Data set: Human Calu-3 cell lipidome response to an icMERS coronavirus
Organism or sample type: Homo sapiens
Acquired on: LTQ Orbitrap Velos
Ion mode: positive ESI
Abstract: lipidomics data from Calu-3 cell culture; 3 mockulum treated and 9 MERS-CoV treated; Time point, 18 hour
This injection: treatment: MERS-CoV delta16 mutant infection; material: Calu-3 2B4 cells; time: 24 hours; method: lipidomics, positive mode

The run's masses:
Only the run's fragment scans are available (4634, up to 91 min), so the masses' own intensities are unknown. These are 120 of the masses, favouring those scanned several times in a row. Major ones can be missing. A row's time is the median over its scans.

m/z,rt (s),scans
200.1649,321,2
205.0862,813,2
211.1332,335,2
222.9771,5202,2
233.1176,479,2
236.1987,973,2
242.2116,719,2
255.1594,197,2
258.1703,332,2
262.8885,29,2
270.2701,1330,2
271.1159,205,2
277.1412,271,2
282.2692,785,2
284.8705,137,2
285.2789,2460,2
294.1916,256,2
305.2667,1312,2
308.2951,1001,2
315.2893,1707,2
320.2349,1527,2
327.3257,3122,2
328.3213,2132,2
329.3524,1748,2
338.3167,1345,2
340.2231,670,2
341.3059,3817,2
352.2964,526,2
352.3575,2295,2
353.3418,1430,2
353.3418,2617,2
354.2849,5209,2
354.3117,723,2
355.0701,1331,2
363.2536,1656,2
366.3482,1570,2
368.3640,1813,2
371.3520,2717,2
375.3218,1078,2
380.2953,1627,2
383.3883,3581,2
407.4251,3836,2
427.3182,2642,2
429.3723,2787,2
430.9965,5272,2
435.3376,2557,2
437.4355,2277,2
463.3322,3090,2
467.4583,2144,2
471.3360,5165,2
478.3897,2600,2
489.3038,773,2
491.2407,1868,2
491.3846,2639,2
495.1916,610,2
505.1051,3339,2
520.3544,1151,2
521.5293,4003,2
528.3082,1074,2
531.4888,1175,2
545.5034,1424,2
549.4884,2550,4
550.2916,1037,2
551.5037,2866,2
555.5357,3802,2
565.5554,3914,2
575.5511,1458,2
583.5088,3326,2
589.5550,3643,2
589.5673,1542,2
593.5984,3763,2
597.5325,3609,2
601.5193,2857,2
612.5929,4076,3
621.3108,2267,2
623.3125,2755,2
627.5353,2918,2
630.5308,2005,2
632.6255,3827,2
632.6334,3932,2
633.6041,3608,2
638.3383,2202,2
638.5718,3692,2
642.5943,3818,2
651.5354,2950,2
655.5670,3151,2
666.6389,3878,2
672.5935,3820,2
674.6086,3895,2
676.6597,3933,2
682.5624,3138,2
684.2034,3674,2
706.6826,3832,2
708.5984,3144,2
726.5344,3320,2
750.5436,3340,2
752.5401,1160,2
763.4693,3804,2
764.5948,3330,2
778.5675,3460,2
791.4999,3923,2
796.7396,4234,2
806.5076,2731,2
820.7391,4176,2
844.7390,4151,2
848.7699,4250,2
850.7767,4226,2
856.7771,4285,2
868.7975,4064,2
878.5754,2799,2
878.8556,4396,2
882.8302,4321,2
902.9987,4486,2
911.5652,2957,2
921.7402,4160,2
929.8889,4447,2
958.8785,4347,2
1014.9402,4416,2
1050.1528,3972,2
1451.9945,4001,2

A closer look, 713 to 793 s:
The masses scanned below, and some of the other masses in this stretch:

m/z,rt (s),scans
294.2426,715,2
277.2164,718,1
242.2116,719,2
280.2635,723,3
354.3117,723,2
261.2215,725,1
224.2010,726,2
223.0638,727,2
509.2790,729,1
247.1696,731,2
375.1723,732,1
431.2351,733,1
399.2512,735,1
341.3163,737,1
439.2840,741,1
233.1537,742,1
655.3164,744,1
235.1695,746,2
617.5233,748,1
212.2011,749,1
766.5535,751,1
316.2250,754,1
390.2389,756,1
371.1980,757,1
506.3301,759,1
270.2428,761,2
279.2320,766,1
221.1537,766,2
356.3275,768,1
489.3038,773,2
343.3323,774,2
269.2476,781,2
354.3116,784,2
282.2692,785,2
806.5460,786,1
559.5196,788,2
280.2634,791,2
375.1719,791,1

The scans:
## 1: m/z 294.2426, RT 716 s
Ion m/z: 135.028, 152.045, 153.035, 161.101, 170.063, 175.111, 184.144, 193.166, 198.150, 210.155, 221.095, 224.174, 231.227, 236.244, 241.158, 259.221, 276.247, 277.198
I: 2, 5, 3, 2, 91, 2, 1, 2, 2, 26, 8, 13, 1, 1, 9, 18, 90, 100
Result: Ion formula probably C18H32NO2+. This scan alone may not settle the call. Some main peaks are unassigned, so the spectrum may be mixed.

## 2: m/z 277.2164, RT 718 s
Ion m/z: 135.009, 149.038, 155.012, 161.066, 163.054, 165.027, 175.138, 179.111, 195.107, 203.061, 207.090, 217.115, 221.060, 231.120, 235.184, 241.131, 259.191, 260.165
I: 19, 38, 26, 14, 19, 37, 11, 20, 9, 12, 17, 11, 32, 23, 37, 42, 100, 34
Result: Composition C18H29O2+; not identified further. This scan alone may not settle the call. Some main peaks are unassigned, so the spectrum may be mixed.

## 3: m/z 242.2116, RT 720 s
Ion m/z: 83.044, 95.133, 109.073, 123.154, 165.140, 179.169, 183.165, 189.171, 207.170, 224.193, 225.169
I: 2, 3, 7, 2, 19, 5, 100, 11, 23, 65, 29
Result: Composition C14H28NO2+; not identified further. This scan alone may not settle the call. Some main peaks are unassigned, so the spectrum may be mixed.

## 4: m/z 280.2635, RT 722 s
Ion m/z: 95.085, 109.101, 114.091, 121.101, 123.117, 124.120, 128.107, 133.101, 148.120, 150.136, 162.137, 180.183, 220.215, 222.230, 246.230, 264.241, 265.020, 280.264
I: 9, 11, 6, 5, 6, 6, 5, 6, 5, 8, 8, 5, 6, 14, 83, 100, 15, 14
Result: Composition C18H34NO+; not identified further. This scan alone may not settle the call. Some main peaks are unassigned, so the spectrum may be mixed.

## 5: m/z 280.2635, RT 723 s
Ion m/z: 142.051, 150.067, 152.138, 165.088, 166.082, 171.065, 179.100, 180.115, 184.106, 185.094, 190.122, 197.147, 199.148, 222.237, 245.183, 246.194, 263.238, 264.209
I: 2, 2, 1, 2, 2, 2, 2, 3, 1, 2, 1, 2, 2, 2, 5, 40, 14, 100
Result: Ion formula probably C18H34NO+. Some main peaks are unassigned, so the spectrum may be mixed.

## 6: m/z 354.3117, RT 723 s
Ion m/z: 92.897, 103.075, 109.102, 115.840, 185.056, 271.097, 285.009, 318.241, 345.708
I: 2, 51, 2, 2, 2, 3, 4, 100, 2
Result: Reads as siloxane background ion. This scan alone may not settle the call. Confidence 0.93.

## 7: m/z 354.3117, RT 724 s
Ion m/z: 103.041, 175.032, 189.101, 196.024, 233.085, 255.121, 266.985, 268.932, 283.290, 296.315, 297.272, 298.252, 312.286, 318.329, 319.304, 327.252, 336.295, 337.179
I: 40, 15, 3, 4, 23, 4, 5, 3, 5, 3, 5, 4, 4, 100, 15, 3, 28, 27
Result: Reads as siloxane background ion. This scan alone may not settle the call. Confidence 0.93.

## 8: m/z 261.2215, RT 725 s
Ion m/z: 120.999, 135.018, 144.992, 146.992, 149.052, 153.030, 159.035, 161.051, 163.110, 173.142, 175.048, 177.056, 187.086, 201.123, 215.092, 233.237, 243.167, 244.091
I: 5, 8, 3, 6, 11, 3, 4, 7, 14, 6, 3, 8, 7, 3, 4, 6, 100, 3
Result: Composition C18H29O+; not identified further. This scan alone may not settle the call. Some main peaks are unassigned, so the spectrum may be mixed.

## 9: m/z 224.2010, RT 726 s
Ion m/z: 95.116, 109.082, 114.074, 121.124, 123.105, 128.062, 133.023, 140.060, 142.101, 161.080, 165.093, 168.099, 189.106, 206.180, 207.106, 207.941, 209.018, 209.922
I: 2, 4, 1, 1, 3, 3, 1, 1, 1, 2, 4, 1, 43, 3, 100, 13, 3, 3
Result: Ion formula probably C14H26NO+. Some main peaks are unassigned, so the spectrum may be mixed.

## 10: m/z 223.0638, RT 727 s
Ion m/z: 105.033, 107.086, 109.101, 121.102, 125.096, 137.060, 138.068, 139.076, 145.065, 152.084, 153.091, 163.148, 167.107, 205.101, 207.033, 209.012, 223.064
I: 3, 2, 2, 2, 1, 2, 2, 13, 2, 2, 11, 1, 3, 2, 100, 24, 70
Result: Reads as siloxane background ion. Confidence 0.95.

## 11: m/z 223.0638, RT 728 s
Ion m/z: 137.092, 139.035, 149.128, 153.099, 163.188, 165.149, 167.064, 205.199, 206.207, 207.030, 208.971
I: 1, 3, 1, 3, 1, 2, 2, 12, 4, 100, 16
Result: Reads as siloxane background ion. This scan alone may not settle the call. Confidence 0.93.

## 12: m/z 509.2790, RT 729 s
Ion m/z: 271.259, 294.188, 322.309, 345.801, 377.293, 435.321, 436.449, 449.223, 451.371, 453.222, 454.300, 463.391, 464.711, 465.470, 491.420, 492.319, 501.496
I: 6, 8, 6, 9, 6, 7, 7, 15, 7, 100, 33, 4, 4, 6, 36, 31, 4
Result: Ion formula probably C29H43NaO4P+. Another ion of the same compound would help confirm this.

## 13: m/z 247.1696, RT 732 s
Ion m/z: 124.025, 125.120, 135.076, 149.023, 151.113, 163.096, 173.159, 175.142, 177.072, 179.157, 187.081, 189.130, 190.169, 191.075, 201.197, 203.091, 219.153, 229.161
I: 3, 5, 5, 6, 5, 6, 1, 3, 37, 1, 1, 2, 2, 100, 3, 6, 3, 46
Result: Composition C16H23O2+; not identified further. This scan alone may not settle the call. Some main peaks are unassigned, so the spectrum may be mixed.

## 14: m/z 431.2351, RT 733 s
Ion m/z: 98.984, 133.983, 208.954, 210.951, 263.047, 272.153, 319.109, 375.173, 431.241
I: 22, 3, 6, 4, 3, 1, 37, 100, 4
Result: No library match. Formula candidates: C25H36O4P+ 0.52. Top candidate: [M+H]+ of C25H35O4P. Assuming C25H36O4P+: peaks explained: 375.173 C21H28O4P+, 319.109 C17H20O4P+, 98.984 H4O4P+. Precursor loses C4H8 to 375.173.

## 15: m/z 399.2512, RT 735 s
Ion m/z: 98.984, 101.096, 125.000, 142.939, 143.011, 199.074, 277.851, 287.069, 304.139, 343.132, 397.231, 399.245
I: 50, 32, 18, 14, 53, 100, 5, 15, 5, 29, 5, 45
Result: Ion formula probably C18H40O7P+. This spectrum alone may not be enough to confirm it. Confidence 0.51.
Peaks: 199.074 = C6H16O5P+; 143.011 = C2H8O5P+; 125.000 = C2H6O4P+; 101.096 = C6H13O+; 98.984 = H4O4P+
Ranked candidates for C18H39O7P [M+H]+: Tri(butoxyethyl)phosphate, CCCCOCCOP(=O)(OCCOCCCC)OCCOCCCC, p=36%; none of these, p=64%

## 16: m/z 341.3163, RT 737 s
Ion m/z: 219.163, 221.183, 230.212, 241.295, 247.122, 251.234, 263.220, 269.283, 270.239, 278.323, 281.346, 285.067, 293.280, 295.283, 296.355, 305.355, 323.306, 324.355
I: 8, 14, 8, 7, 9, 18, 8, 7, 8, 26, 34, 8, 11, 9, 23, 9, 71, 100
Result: Ion formula probably C20H41N2O2+. Some main peaks are unassigned, so the spectrum may be mixed.

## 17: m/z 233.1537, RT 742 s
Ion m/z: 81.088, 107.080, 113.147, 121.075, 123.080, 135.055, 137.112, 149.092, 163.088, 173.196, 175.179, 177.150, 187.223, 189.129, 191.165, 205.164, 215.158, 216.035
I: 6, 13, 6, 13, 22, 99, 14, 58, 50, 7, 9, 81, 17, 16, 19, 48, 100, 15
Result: Ion formula probably C15H21O2+. Some main peaks are unassigned, so the spectrum may be mixed.

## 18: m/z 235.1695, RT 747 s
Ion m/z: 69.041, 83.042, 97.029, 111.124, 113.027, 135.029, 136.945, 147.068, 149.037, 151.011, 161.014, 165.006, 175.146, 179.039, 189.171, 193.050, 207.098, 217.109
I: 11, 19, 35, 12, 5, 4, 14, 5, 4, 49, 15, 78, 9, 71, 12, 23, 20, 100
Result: Composition C15H23O2+; not identified further. This scan alone may not settle the call. Some main peaks are unassigned, so the spectrum may be mixed.

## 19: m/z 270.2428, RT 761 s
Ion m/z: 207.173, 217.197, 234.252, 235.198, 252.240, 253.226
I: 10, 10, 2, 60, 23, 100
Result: Composition C16H32NO2+; not identified further. This scan alone may not settle the call. Some main peaks are unassigned, so the spectrum may be mixed.

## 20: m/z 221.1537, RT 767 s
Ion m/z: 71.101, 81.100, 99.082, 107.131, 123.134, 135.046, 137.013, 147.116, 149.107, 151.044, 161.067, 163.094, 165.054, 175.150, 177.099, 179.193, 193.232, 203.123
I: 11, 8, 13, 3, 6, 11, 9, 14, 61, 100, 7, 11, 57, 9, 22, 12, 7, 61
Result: Ion formula probably C14H21O2+. Some main peaks are unassigned, so the spectrum may be mixed.

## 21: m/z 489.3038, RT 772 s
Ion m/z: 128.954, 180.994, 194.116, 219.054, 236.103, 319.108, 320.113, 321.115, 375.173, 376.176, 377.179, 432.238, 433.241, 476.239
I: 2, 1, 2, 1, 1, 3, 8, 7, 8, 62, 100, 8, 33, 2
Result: Ion formula probably C29H44O4P+. The selected precursor is its M+2 isotope peak.

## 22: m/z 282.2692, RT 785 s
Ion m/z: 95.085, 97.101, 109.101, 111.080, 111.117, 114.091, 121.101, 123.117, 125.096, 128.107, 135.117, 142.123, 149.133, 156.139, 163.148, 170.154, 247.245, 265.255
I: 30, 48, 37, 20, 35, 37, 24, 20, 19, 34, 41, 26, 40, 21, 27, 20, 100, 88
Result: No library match. No formula scored well.

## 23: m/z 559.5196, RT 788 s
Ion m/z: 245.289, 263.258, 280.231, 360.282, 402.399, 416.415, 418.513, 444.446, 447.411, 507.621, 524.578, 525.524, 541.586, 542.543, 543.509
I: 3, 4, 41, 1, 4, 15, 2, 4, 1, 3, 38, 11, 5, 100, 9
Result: Ion formula probably C36H67N2O2+. This scan alone may not settle the call. Some main peaks are unassigned, so the spectrum may be mixed.

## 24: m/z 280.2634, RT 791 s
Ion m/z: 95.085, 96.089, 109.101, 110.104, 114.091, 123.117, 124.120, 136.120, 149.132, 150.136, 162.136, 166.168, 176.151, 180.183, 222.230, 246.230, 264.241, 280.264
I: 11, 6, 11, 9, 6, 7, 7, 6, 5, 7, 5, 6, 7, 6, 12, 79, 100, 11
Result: Composition C18H34NO+; not identified further. This scan alone may not settle the call. Some main peaks are unassigned, so the spectrum may be mixed.

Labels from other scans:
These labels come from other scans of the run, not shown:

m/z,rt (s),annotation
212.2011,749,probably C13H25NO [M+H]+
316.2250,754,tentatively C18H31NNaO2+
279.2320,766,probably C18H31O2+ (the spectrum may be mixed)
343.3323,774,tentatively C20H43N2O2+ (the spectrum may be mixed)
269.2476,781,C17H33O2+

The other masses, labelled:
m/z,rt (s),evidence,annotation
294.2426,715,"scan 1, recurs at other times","tentatively C18H32NO2+ (the spectrum may be mixed) (perhaps background, or a peak's tail)"
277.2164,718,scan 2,probably C18H29O2+ (the spectrum may be mixed)
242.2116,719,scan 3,probably C14H28NO2+ (the spectrum may be mixed)
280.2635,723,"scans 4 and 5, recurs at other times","probably C18H34NO+ (the spectrum may be mixed) (perhaps background, or a peak's tail)"
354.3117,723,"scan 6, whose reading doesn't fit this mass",unknown
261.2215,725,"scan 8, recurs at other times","probably C18H29O+ (the spectrum may be mixed) (perhaps background, or a peak's tail)"
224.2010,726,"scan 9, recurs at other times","tentatively C14H26NO+ (the spectrum may be mixed) (perhaps background, or a peak's tail)"
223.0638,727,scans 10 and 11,probably a siloxane background ion
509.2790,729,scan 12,tentatively C29H43NaO4P+
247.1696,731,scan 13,probably C16H23O2+ (the spectrum may be mixed)
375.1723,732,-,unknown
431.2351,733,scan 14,unknown
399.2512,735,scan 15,tentatively C18H40O7P+
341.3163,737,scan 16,tentatively C20H41N2O2+ (the spectrum may be mixed)
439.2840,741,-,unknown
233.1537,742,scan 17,tentatively C15H21O2+ (the spectrum may be mixed)
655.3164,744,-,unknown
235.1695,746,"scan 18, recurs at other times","probably C15H23O2+ (the spectrum may be mixed) (perhaps background, or a peak's tail)"
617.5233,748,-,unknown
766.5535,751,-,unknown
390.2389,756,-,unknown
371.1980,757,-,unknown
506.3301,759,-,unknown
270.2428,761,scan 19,probably C16H32NO2+ (the spectrum may be mixed)
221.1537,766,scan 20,tentatively C14H21O2+ (the spectrum may be mixed)
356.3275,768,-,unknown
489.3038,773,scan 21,perhaps an isotope peak of C29H44O4P+
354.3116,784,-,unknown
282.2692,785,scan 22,unknown
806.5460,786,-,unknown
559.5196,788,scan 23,tentatively C36H67N2O2+ (the spectrum may be mixed)
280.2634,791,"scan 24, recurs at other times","probably C18H34NO+ (the spectrum may be mixed) (perhaps background, or a peak's tail)"
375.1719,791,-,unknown